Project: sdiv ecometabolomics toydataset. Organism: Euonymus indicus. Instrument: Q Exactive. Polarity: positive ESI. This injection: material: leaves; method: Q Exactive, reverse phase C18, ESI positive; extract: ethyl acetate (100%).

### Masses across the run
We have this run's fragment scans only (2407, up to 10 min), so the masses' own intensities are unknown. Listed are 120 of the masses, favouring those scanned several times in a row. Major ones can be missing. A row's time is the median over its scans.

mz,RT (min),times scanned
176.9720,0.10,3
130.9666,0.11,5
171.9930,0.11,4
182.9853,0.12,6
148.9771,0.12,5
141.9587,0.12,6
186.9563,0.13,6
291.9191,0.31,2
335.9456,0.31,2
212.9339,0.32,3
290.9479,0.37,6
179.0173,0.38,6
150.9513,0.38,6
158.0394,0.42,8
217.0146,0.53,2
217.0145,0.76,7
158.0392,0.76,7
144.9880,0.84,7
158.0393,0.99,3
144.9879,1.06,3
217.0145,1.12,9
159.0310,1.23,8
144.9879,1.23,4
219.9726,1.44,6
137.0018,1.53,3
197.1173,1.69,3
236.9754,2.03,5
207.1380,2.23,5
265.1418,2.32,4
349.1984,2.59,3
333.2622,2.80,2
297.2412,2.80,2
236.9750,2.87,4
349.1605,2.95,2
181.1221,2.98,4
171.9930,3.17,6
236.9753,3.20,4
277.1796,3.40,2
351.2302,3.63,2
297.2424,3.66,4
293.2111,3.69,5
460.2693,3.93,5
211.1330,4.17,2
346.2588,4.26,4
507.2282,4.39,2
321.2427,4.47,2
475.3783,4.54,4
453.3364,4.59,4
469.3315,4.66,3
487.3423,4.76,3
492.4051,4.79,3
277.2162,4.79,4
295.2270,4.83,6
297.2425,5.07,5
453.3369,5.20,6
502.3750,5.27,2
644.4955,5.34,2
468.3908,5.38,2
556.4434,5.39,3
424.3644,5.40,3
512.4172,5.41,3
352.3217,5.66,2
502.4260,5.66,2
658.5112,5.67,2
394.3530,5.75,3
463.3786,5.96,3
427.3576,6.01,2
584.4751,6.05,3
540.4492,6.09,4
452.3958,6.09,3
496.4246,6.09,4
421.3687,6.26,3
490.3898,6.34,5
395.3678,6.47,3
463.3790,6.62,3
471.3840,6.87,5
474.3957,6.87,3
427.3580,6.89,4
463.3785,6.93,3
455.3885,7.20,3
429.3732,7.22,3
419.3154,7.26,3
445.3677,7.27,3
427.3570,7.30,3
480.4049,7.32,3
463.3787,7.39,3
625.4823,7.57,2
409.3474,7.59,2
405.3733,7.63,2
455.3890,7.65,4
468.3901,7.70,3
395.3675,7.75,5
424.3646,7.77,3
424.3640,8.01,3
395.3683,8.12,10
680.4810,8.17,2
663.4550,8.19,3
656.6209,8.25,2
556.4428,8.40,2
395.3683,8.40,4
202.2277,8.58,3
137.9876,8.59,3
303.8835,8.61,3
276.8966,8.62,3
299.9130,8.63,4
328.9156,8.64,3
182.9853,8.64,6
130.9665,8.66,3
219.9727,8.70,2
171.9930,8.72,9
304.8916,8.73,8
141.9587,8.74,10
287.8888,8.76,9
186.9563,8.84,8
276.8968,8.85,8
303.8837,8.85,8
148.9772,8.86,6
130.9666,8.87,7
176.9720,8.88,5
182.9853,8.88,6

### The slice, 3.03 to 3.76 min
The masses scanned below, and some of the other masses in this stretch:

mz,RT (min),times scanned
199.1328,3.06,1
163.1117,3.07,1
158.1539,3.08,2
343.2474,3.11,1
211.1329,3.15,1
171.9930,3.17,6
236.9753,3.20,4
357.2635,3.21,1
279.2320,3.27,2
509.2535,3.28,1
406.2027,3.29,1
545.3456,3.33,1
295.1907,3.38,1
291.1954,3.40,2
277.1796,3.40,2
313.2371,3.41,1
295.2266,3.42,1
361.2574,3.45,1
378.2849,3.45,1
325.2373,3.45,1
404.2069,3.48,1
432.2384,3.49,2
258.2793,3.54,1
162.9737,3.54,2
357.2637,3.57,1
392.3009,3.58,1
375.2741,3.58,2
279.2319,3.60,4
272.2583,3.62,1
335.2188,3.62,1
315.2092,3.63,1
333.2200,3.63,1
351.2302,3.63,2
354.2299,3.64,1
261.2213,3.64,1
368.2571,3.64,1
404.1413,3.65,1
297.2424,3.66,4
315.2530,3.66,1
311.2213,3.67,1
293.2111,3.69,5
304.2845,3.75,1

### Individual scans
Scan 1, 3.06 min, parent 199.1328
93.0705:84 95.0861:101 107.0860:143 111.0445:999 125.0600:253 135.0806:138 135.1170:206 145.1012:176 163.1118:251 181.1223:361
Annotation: Ion formula C11H19O3+; adduct and structure open. Confidence 1.00.
Peaks: m/z 93.0705 C7H9+; m/z 95.0861 C7H11+; m/z 107.0860 C8H11+; m/z 111.0445 C6H7O2+; m/z 125.0600 C7H9O2+; m/z 135.0806 C9H11O+; m/z 135.1170 C10H15+; m/z 145.1012 C11H13+; m/z 163.1118 C11H15O+; m/z 181.1223 C11H17O2+

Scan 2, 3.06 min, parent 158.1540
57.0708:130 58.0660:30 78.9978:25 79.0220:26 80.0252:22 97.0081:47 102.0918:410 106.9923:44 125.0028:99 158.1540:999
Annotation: Ion C9H20NO+, likely [M+H]+ of C9H19NO; structure open. Confidence 0.93.
Peaks: m/z 57.0708 C4H9+; m/z 58.0660 C3H8N+; m/z 102.0918 C5H12NO+; m/z 158.1540 precursor

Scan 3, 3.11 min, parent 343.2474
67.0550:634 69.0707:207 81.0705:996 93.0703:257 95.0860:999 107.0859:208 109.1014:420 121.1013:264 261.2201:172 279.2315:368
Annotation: Ion C19H35O5+, likely [M+H]+ of C19H34O5; structure open. Confidence 0.85.
Peaks: m/z 67.0550 C5H7+; m/z 69.0707 C5H9+; m/z 81.0705 C6H9+; m/z 93.0703 C7H9+; m/z 95.0860 C7H11+; m/z 107.0859 C8H11+; m/z 109.1014 C8H13+; m/z 121.1013 C9H13+

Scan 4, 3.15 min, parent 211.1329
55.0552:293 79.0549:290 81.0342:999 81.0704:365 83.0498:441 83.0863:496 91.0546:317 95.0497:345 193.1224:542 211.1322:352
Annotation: Level 3: related to the [M+H-H2O]+ ion of Dodecanedioic acid, O=C(O)CCCCCCCCCCC(=O)O, with -H2 (-2.0157 Da). That gives C12H19O3+. Treat the relationship as a lead only.
Peaks: m/z 55.0552 C4H7+; m/z 79.0549 C6H7+; m/z 81.0342 C5H5O+; m/z 81.0704 C6H9+; m/z 83.0498 C5H7O+; m/z 83.0863 C6H11+; m/z 91.0546 C7H7+; m/z 95.0497 C6H7O+; m/z 211.1322 precursor

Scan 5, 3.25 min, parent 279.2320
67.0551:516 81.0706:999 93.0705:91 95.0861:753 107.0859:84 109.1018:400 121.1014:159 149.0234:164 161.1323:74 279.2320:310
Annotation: Ion formula C18H31O2+; adduct and structure open. Confidence 1.00.
Peaks: m/z 67.0551 C5H7+; m/z 81.0706 C6H9+; m/z 93.0705 C7H9+; m/z 95.0861 C7H11+; m/z 107.0859 C8H11+; m/z 109.1018 C8H13+; m/z 121.1014 C9H13+; m/z 161.1323 C12H17+; m/z 279.2320 precursor

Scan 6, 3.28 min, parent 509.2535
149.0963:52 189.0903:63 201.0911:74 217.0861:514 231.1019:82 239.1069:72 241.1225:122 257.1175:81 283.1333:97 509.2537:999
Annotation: Ranked ion formulas (unconfirmed): C30H37O7+, score 0.89. Under C30H37O7+: fragments: 283.1333 C18H19O3+, 257.1175 C16H17O3+, 241.1225 C16H17O2+, 239.1069 C16H15O2+, 231.1019 C14H15O3+, 217.0861 C13H13O3+, 201.0911 C13H13O2+, 149.0963 C10H13O+. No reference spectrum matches.

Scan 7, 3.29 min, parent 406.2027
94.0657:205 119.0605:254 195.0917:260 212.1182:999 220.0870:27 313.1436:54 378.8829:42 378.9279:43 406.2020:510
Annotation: Ion formula C26H24N5+; adduct and structure open. Confidence 0.98.
Peaks: m/z 94.0657 C6H8N+; m/z 119.0605 C7H7N2+; m/z 195.0917 C13H11N2+; m/z 212.1182 C13H14N3+; m/z 406.2020 precursor

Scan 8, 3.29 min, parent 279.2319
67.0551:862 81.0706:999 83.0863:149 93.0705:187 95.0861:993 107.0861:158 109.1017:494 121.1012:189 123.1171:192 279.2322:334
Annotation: Ion formula C18H31O2+; adduct and structure open. Confidence 1.00.
Peaks: m/z 67.0551 C5H7+; m/z 81.0706 C6H9+; m/z 83.0863 C6H11+; m/z 93.0705 C7H9+; m/z 95.0861 C7H11+; m/z 107.0861 C8H11+; m/z 109.1017 C8H13+; m/z 121.1012 C9H13+; m/z 123.1171 C9H15+; m/z 279.2322 precursor

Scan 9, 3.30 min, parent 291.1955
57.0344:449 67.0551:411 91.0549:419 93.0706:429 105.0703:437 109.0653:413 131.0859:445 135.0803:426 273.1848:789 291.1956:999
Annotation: Ion formula C18H27O3+; adduct and structure open. Confidence 1.00.
Peaks: m/z 57.0344 C3H5O+; m/z 67.0551 C5H7+; m/z 91.0549 C7H7+; m/z 93.0706 C7H9+; m/z 105.0703 C8H9+; m/z 109.0653 C7H9O+; m/z 131.0859 C10H11+; m/z 135.0803 C9H11O+; m/z 273.1848 C18H25O2+; m/z 291.1956 precursor

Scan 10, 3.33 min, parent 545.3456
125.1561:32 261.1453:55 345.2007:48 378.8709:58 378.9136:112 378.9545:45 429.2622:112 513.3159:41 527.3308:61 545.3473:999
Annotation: Ion formula C30H50NaO7+; adduct and structure open. This scan alone may not settle the call.

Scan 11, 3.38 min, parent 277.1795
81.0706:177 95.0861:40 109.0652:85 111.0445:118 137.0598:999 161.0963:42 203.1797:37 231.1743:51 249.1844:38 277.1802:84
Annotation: Ion formula C17H25O3+; adduct and structure open. Confidence 1.00.
Peaks: m/z 81.0706 C6H9+; m/z 95.0861 C7H11+; m/z 109.0652 C7H9O+; m/z 111.0445 C6H7O2+; m/z 137.0598 C8H9O2+; m/z 161.0963 C11H13O+; m/z 231.1743 C16H23O+; m/z 277.1802 precursor

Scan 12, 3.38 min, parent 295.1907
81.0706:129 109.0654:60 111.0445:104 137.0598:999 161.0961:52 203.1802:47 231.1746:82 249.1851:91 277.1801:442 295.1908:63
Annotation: Ion C17H27O4+, likely [M+H]+ of C17H26O4; structure open. Confidence 0.84.
Peaks: m/z 81.0706 C6H9+; m/z 109.0654 C7H9O+; m/z 111.0445 C6H7O2+; m/z 137.0598 C8H9O2+; m/z 161.0961 C11H13O+; m/z 203.1802 C15H23+; m/z 231.1746 C16H23O+; m/z 249.1851 C16H25O2+; m/z 277.1801 C17H25O3+; m/z 295.1908 precursor

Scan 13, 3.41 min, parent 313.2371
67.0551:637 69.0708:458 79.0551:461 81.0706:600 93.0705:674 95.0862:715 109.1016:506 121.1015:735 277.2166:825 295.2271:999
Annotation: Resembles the [M+H]+ spectrum of FA 18:2;O (m/z 297.2424); the precursor differs by +O. That gives C18H32O4 ([M+H]+). Reads as an extra oxygen (hydroxylated or oxidized form). The scaffold is a hypothesis.
Peaks: m/z 67.0551 C5H7+; m/z 69.0708 C5H9+; m/z 79.0551 C6H7+; m/z 81.0706 C6H9+; m/z 93.0705 C7H9+; m/z 95.0862 C7H11+; m/z 109.1016 C8H13+; m/z 121.1015 C9H13+; m/z 277.2166 C18H29O2+; m/z 295.2271 C18H31O3+

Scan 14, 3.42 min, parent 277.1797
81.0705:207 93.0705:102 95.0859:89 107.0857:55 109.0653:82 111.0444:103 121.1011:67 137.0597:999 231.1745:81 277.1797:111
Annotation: Appears at about the same time as scan 12, and together they fit one molecule, C17H26O4, as [M+H]+ there and [M+H-H2O]+ here. So this ion is probably C17H25O3+.
Peaks: m/z 81.0705 C6H9+; m/z 93.0705 C7H9+; m/z 95.0859 C7H11+; m/z 107.0857 C8H11+; m/z 109.0653 C7H9O+; m/z 111.0444 C6H7O2+; m/z 121.1011 C9H13+; m/z 137.0597 C8H9O2+; m/z 231.1745 C16H23O+; m/z 277.1797 precursor

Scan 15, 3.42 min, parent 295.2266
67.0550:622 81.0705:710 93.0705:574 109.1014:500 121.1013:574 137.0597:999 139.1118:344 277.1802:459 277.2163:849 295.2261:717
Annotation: Comes out with scan 13, and the two masses fit one molecule, C18H32O4, as [M+H]+ there and [M+H-H2O]+ here. So this ion is probably C18H31O3+.
Peaks: m/z 67.0550 C5H7+; m/z 81.0705 C6H9+; m/z 93.0705 C7H9+; m/z 109.1014 C8H13+; m/z 121.1013 C9H13+; m/z 137.0597 C8H9O2+; m/z 139.1118 C9H15O+; m/z 277.2163 C18H29O2+; m/z 295.2261 precursor

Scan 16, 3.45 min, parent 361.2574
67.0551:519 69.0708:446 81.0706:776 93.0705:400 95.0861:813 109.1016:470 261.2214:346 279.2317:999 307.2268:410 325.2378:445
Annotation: Ion C19H37O6+, likely [M+H]+ of C19H36O6; structure open. Confidence 0.97.
Peaks: m/z 67.0551 C5H7+; m/z 69.0708 C5H9+; m/z 81.0706 C6H9+; m/z 93.0705 C7H9+; m/z 95.0861 C7H11+; m/z 109.1016 C8H13+; m/z 261.2214 C18H29O+; m/z 279.2317 C18H31O2+; m/z 307.2268 C19H31O3+; m/z 325.2378 C19H33O4+

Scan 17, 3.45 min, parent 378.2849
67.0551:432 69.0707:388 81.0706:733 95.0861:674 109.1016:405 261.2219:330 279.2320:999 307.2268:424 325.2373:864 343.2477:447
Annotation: Comes out with scan 16, and the two masses fit one molecule, C19H36O6, as [M+H]+ there and [M+NH4]+ here. That would make the ion C19H40NO6+.
Peaks: m/z 67.0551 C5H7+; m/z 69.0707 C5H9+; m/z 81.0706 C6H9+; m/z 95.0861 C7H11+; m/z 109.1016 C8H13+; m/z 261.2219 C18H29O+; m/z 279.2320 C18H31O2+; m/z 307.2268 C19H31O3+; m/z 325.2373 C19H33O4+

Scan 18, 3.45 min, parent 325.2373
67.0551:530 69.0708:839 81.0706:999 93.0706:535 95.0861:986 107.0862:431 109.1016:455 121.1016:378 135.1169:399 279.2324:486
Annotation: Elutes with scan 16, and the two masses fit one molecule, C19H36O6, as [M+H]+ there and [M+H-2H2O]+ here. The ion is then C19H33O4+.
Peaks: m/z 67.0551 C5H7+; m/z 69.0708 C5H9+; m/z 81.0706 C6H9+; m/z 93.0706 C7H9+; m/z 95.0861 C7H11+; m/z 107.0862 C8H11+; m/z 109.1016 C8H13+; m/z 121.1016 C9H13+; m/z 135.1169 C10H15+; m/z 279.2324 C18H31O2+

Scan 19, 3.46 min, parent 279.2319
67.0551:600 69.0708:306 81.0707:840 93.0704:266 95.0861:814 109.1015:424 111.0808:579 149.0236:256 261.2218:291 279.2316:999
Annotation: Ion formula C18H31O2+; adduct and structure open. Confidence 1.00. Likely class: Fatty Acyls.
Peaks: m/z 67.0551 C5H7+; m/z 69.0708 C5H9+; m/z 81.0707 C6H9+; m/z 93.0704 C7H9+; m/z 95.0861 C7H11+; m/z 109.1015 C8H13+; m/z 111.0808 C7H11O+; m/z 261.2218 C18H29O+; m/z 279.2316 precursor

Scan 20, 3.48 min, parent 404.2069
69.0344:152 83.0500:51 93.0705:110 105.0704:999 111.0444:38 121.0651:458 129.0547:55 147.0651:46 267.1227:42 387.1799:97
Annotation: Ion C22H30NO6+, likely [M+NH4]+ of C22H26O6; structure open. Confidence 0.97.
Peaks: m/z 69.0344 C4H5O+; m/z 83.0500 C5H7O+; m/z 93.0705 C7H9+; m/z 105.0704 C8H9+; m/z 121.0651 C8H9O+; m/z 129.0547 C6H9O3+; m/z 147.0651 C6H11O4+; m/z 267.1227 C14H19O5+
Candidates for C22H26O6 [M+NH4]+, with the chance of each: Cc1ccc(C2OC3COC(c4ccc(C)cc4)OC3C(C(O)CO)O2)cc1, p=0.47; Cc1ccc(C2OCC(C(O)C(O)C3COC(c4ccc(C)cc4)O3)O2)cc1, p=0.09; Cc1ccccc1C1OC2COC(c3ccccc3C)OC2C(C(O)CO)O1, p=0.04; Cc1ccc(C2OCC(C3OC(c4ccc(C)cc4)OC3C(O)CO)O2)cc1, p=0.03; not listed, p=0.37

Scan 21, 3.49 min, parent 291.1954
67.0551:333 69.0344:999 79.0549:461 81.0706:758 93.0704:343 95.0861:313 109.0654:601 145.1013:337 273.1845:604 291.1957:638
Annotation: Ion formula C18H27O3+; adduct and structure open. Confidence 1.00.
Peaks: m/z 67.0551 C5H7+; m/z 69.0344 C4H5O+; m/z 79.0549 C6H7+; m/z 81.0706 C6H9+; m/z 93.0704 C7H9+; m/z 95.0861 C7H11+; m/z 109.0654 C7H9O+; m/z 145.1013 C11H13+; m/z 291.1957 precursor

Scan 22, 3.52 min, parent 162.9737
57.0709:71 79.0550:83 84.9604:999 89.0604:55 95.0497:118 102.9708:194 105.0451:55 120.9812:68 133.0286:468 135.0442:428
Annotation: Reads as calcium adduct ion (CaC3H7O3S+). Confidence 0.60.

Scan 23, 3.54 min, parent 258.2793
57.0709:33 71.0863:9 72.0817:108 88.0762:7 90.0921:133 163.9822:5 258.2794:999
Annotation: Ion C16H36NO+, likely [M]+ of C16H36NO; structure open. Confidence 0.96.
Peaks: m/z 57.0709 C4H9+; m/z 71.0863 C5H11+; m/z 72.0817 C4H10N+; m/z 88.0762 C4H10NO+; m/z 90.0921 C4H12NO+; m/z 258.2794 precursor
Candidates for C16H36NO [M]+, with the chance of each: dodecyl-(2-hydroxyethyl)-dimethylazanium, CCCCCCCCCCCC[N+](C)(C)CCO, p=0.59; not listed, p=0.41

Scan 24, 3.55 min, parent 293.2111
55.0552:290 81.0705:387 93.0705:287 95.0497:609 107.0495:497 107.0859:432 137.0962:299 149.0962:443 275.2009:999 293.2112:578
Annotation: Ion formula C18H29O3+; adduct and structure open. Confidence 1.00.
Peaks: m/z 55.0552 C4H7+; m/z 81.0705 C6H9+; m/z 93.0705 C7H9+; m/z 95.0497 C6H7O+; m/z 107.0495 C7H7O+; m/z 107.0859 C8H11+; m/z 137.0962 C9H13O+; m/z 149.0962 C10H13O+; m/z 275.2009 C18H27O2+; m/z 293.2112 precursor

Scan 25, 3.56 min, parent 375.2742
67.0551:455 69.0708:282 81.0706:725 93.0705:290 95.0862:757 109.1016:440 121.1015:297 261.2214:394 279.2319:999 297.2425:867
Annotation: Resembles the [M+CH3OH+H]+ spectrum of Nephromopsic acid (CCCCCCCCCCCCCC1OC(=O)C(C)C1C(=O)O, m/z 359.2792); the precursor differs by +O. Likely C19H34O5, observed as [M+CH3OH+H]+. The link is tentative.
Peaks: m/z 67.0551 C5H7+; m/z 69.0708 C5H9+; m/z 81.0706 C6H9+; m/z 93.0705 C7H9+; m/z 95.0862 C7H11+; m/z 109.1016 C8H13+; m/z 121.1015 C9H13+; m/z 261.2214 C18H29O+; m/z 279.2319 C18H31O2+; m/z 297.2425 C18H33O3+

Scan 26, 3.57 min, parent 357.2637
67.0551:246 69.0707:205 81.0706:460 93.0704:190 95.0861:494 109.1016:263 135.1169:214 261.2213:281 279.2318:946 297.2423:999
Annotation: Ion formula C20H37O5+; adduct and structure open. Confidence 1.00.
Peaks: m/z 67.0551 C5H7+; m/z 69.0707 C5H9+; m/z 81.0706 C6H9+; m/z 93.0704 C7H9+; m/z 95.0861 C7H11+; m/z 109.1016 C8H13+; m/z 135.1169 C10H15+; m/z 261.2213 C18H29O+; m/z 279.2318 C18H31O2+; m/z 297.2423 C18H33O3+

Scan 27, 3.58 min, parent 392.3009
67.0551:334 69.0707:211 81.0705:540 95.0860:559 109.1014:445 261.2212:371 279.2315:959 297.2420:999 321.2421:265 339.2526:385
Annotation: Ion C20H42NO6+, likely [M+NH4]+ of C20H38O6; structure open. Confidence 0.97.
Peaks: m/z 67.0551 C5H7+; m/z 69.0707 C5H9+; m/z 81.0705 C6H9+; m/z 95.0860 C7H11+; m/z 109.1014 C8H13+; m/z 261.2212 C18H29O+

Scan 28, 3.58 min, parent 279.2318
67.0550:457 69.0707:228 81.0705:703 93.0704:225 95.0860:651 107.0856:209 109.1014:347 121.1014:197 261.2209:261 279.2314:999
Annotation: Ion formula C18H31O2+; adduct and structure open. Confidence 1.00. Likely class: Fatty Acyls.
Peaks: m/z 67.0550 C5H7+; m/z 69.0707 C5H9+; m/z 81.0705 C6H9+; m/z 93.0704 C7H9+; m/z 95.0860 C7H11+; m/z 107.0856 C8H11+; m/z 109.1014 C8H13+; m/z 121.1014 C9H13+; m/z 279.2314 precursor

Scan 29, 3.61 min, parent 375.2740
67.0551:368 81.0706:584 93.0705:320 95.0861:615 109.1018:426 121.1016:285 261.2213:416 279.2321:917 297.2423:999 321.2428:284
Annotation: Elutes with scan 27, and together they fit one molecule, C20H38O6, as [M+NH4]+ there and [M+H]+ here. So this ion is probably C20H39O6+.
Peaks: m/z 67.0551 C5H7+; m/z 81.0706 C6H9+; m/z 93.0705 C7H9+; m/z 95.0861 C7H11+; m/z 109.1018 C8H13+; m/z 121.1016 C9H13+; m/z 261.2213 C18H29O+; m/z 279.2321 C18H31O2+; m/z 297.2423 C18H33O3+; m/z 321.2428 C20H33O3+

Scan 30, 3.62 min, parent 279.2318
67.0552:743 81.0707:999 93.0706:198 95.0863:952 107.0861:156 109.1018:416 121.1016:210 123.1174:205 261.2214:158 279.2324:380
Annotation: Ion formula C18H31O2+; adduct and structure open. Confidence 1.00.
Peaks: m/z 67.0552 C5H7+; m/z 81.0707 C6H9+; m/z 93.0706 C7H9+; m/z 95.0863 C7H11+; m/z 107.0861 C8H11+; m/z 109.1018 C8H13+; m/z 121.1016 C9H13+; m/z 123.1174 C9H15+; m/z 261.2214 C18H29O+; m/z 279.2324 precursor

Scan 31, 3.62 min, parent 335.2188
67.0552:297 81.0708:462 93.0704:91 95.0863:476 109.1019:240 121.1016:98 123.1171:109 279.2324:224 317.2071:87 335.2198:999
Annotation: Ion C18H32NaO4+, likely [M+Na]+ of C18H32O4; structure open. Confidence 0.73.
Peaks: m/z 67.0552 C5H7+; m/z 81.0708 C6H9+; m/z 93.0704 C7H9+; m/z 95.0863 C7H11+; m/z 109.1019 C8H13+; m/z 121.1016 C9H13+; m/z 123.1171 C9H15+; m/z 335.2198 precursor

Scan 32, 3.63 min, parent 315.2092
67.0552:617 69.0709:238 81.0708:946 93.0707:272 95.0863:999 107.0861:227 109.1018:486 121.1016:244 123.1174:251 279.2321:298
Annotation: Fragments with one fitting formula: 123.1174 C9H15+, 121.1016 C9H13+, 109.1018 C8H13+, 107.0861 C8H11+, 95.0863 C7H11+, 93.0707 C7H9+, 81.0708 C6H9+. No formula scored well. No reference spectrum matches.

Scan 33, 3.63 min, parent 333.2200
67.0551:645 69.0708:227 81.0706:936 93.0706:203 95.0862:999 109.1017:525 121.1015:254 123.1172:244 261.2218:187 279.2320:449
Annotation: Fragments with one fitting formula: 123.1172 C9H15+, 121.1015 C9H13+, 109.1017 C8H13+, 95.0862 C7H11+, 93.0706 C7H9+, 81.0706 C6H9+. No formula scored well. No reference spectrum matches.

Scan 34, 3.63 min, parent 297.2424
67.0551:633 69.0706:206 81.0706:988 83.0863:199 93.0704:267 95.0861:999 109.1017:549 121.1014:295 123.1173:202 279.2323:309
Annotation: Ion formula C18H33O3+; adduct and structure open. Confidence 1.00.
Peaks: m/z 67.0551 C5H7+; m/z 69.0706 C5H9+; m/z 81.0706 C6H9+; m/z 83.0863 C6H11+; m/z 93.0704 C7H9+; m/z 95.0861 C7H11+; m/z 109.1017 C8H13+; m/z 121.1014 C9H13+; m/z 123.1173 C9H15+; m/z 279.2323 C18H31O2+

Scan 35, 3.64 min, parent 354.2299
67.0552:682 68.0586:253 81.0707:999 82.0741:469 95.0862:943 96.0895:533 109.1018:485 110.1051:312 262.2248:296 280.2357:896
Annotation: Fragments with one fitting formula: 109.1018 C8H13+, 95.0862 C7H11+, 81.0707 C6H9+. No formula scored well. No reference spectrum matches.

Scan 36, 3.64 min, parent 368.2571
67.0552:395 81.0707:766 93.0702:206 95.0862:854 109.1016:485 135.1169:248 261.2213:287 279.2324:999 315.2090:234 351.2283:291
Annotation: Fragments with one fitting formula: 135.1169 C10H15+, 109.1016 C8H13+, 95.0862 C7H11+, 93.0702 C7H9+, 81.0707 C6H9+. Ranked ion formulas (unconfirmed): C24H34NO2+, score 0.30. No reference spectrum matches.

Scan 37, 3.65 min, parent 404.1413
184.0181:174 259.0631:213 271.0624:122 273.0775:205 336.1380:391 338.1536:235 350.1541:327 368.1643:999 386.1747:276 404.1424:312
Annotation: Ion formula probably C25H23ClNO2+.

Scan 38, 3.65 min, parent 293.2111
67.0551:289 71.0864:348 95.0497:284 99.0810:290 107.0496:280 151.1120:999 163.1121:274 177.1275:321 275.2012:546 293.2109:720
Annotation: Ion formula C18H29O3+; adduct and structure open. Confidence 1.00.
Peaks: m/z 67.0551 C5H7+; m/z 71.0864 C5H11+; m/z 95.0497 C6H7O+; m/z 99.0810 C6H11O+; m/z 107.0496 C7H7O+; m/z 151.1120 C10H15O+; m/z 163.1121 C11H15O+; m/z 177.1275 C12H17O+; m/z 275.2012 C18H27O2+; m/z 293.2109 precursor

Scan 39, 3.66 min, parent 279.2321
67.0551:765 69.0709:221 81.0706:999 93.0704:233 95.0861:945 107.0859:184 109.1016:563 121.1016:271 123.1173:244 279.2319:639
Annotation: Ion formula C18H31O2+; adduct and structure open. Confidence 1.00.
Peaks: m/z 67.0551 C5H7+; m/z 69.0709 C5H9+; m/z 81.0706 C6H9+; m/z 93.0704 C7H9+; m/z 95.0861 C7H11+; m/z 107.0859 C8H11+; m/z 109.1016 C8H13+; m/z 121.1016 C9H13+; m/z 123.1173 C9H15+; m/z 279.2319 precursor

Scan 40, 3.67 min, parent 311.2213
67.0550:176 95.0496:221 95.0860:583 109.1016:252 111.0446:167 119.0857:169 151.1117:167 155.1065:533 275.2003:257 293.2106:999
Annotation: Ion formula C18H31O4+; adduct and structure open. Confidence 1.00.
Peaks: m/z 67.0550 C5H7+; m/z 95.0496 C6H7O+; m/z 95.0860 C7H11+; m/z 109.1016 C8H13+; m/z 111.0446 C6H7O2+; m/z 119.0857 C9H11+; m/z 151.1117 C10H15O+; m/z 155.1065 C9H15O2+

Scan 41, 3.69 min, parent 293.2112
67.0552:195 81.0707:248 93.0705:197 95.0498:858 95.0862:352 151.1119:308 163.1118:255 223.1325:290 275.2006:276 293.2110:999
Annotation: Ion formula C18H29O3+; adduct and structure open. Confidence 1.00.
Peaks: m/z 67.0552 C5H7+; m/z 81.0707 C6H9+; m/z 93.0705 C7H9+; m/z 95.0498 C6H7O+; m/z 95.0862 C7H11+; m/z 151.1119 C10H15O+; m/z 163.1118 C11H15O+; m/z 275.2006 C18H27O2+; m/z 293.2110 precursor

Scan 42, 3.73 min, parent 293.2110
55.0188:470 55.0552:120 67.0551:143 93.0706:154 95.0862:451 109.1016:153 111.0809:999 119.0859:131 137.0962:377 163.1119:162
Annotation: Ion formula C18H29O3+; adduct and structure open. Confidence 1.00.
Peaks: m/z 55.0188 C3H3O+; m/z 55.0552 C4H7+; m/z 67.0551 C5H7+; m/z 93.0706 C7H9+; m/z 95.0862 C7H11+; m/z 109.1016 C8H13+; m/z 111.0809 C7H11O+; m/z 119.0859 C9H11+; m/z 137.0962 C9H13O+; m/z 163.1119 C11H15O+

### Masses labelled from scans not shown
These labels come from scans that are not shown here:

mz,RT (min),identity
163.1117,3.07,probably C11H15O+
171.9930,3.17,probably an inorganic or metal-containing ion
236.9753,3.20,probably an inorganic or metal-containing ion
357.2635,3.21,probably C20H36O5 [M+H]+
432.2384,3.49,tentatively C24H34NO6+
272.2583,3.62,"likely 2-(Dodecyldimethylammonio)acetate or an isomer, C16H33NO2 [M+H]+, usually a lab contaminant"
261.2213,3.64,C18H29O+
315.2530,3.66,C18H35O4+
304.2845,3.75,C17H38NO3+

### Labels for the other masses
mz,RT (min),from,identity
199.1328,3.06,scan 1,C11H19O3+
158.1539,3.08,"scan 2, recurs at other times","probably C9H19NO [M+H]+ (perhaps background, or a peak's tail)"
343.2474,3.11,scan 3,probably C19H34O5 [M+H]+
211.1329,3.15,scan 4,C12H19O3+
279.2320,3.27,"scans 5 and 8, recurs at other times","C18H31O2+ (perhaps background, or a peak's tail)"
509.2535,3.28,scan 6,unlabelled
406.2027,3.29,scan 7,C26H24N5+
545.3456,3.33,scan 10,probably C30H50NaO7+
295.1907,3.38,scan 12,probably C17H26O4 [M+H]+
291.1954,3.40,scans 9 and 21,C18H27O3+
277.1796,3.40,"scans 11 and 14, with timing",probably [M+H-H2O]+ of the molecule that gives 295.1907 (C17H26O4)
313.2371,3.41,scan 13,probably C18H32O4 [M+H]+
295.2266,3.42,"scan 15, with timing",probably [M+H-H2O]+ of the molecule that gives 313.2371 (C18H32O4)
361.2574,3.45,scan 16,probably C19H36O6 [M+H]+
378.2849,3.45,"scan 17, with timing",probably [M+NH4]+ of the molecule that gives 361.2574 (C19H36O6)
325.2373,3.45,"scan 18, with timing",probably [M+H-2H2O]+ of the molecule that gives 361.2574 (C19H36O6)
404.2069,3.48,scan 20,probably C22H26O6 [M+NH4]+
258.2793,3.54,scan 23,probably C16H36NO [M]+
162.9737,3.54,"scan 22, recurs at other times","probably a calcium adduct ion (perhaps background, or a peak's tail)"
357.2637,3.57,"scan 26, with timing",probably [M+H-H2O]+ of the molecule that gives 392.3009 (C20H38O6)
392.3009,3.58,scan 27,probably C20H38O6 [M+NH4]+
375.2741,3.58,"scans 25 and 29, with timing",probably [M+H]+ of the molecule that gives 392.3009 (C20H38O6)
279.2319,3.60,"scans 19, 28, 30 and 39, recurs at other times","C18H31O2+ (perhaps background, or a peak's tail)"
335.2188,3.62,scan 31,probably C18H32O4 [M+Na]+
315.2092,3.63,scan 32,unlabelled
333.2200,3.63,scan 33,unlabelled
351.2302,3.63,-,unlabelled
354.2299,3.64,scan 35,unlabelled
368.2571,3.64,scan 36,unlabelled
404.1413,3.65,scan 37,tentatively C25H23ClNO2+
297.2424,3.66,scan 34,C18H33O3+
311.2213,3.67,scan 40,C18H31O4+
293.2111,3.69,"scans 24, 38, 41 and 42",C18H29O3+

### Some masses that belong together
- At 3.38 min, 2 masses probably come from one molecule, C17H26O4: 295.1907 [M+H]+ and 277.1796 [M+H-H2O]+.
- At 3.41 min, 2 masses probably come from one molecule, C18H32O4: 313.2371 [M+H]+ and 295.2266 [M+H-H2O]+.
- At 3.45 min, 3 masses probably come from one molecule, C19H36O6: 361.2574 [M+H]+, 378.2849 [M+NH4]+ and 325.2373 [M+H-2H2O]+.
- At 3.58 min, 3 masses probably come from one molecule, C20H38O6: 392.3009 [M+NH4]+, 375.2741 [M+H]+ and 357.2637 [M+H-H2O]+.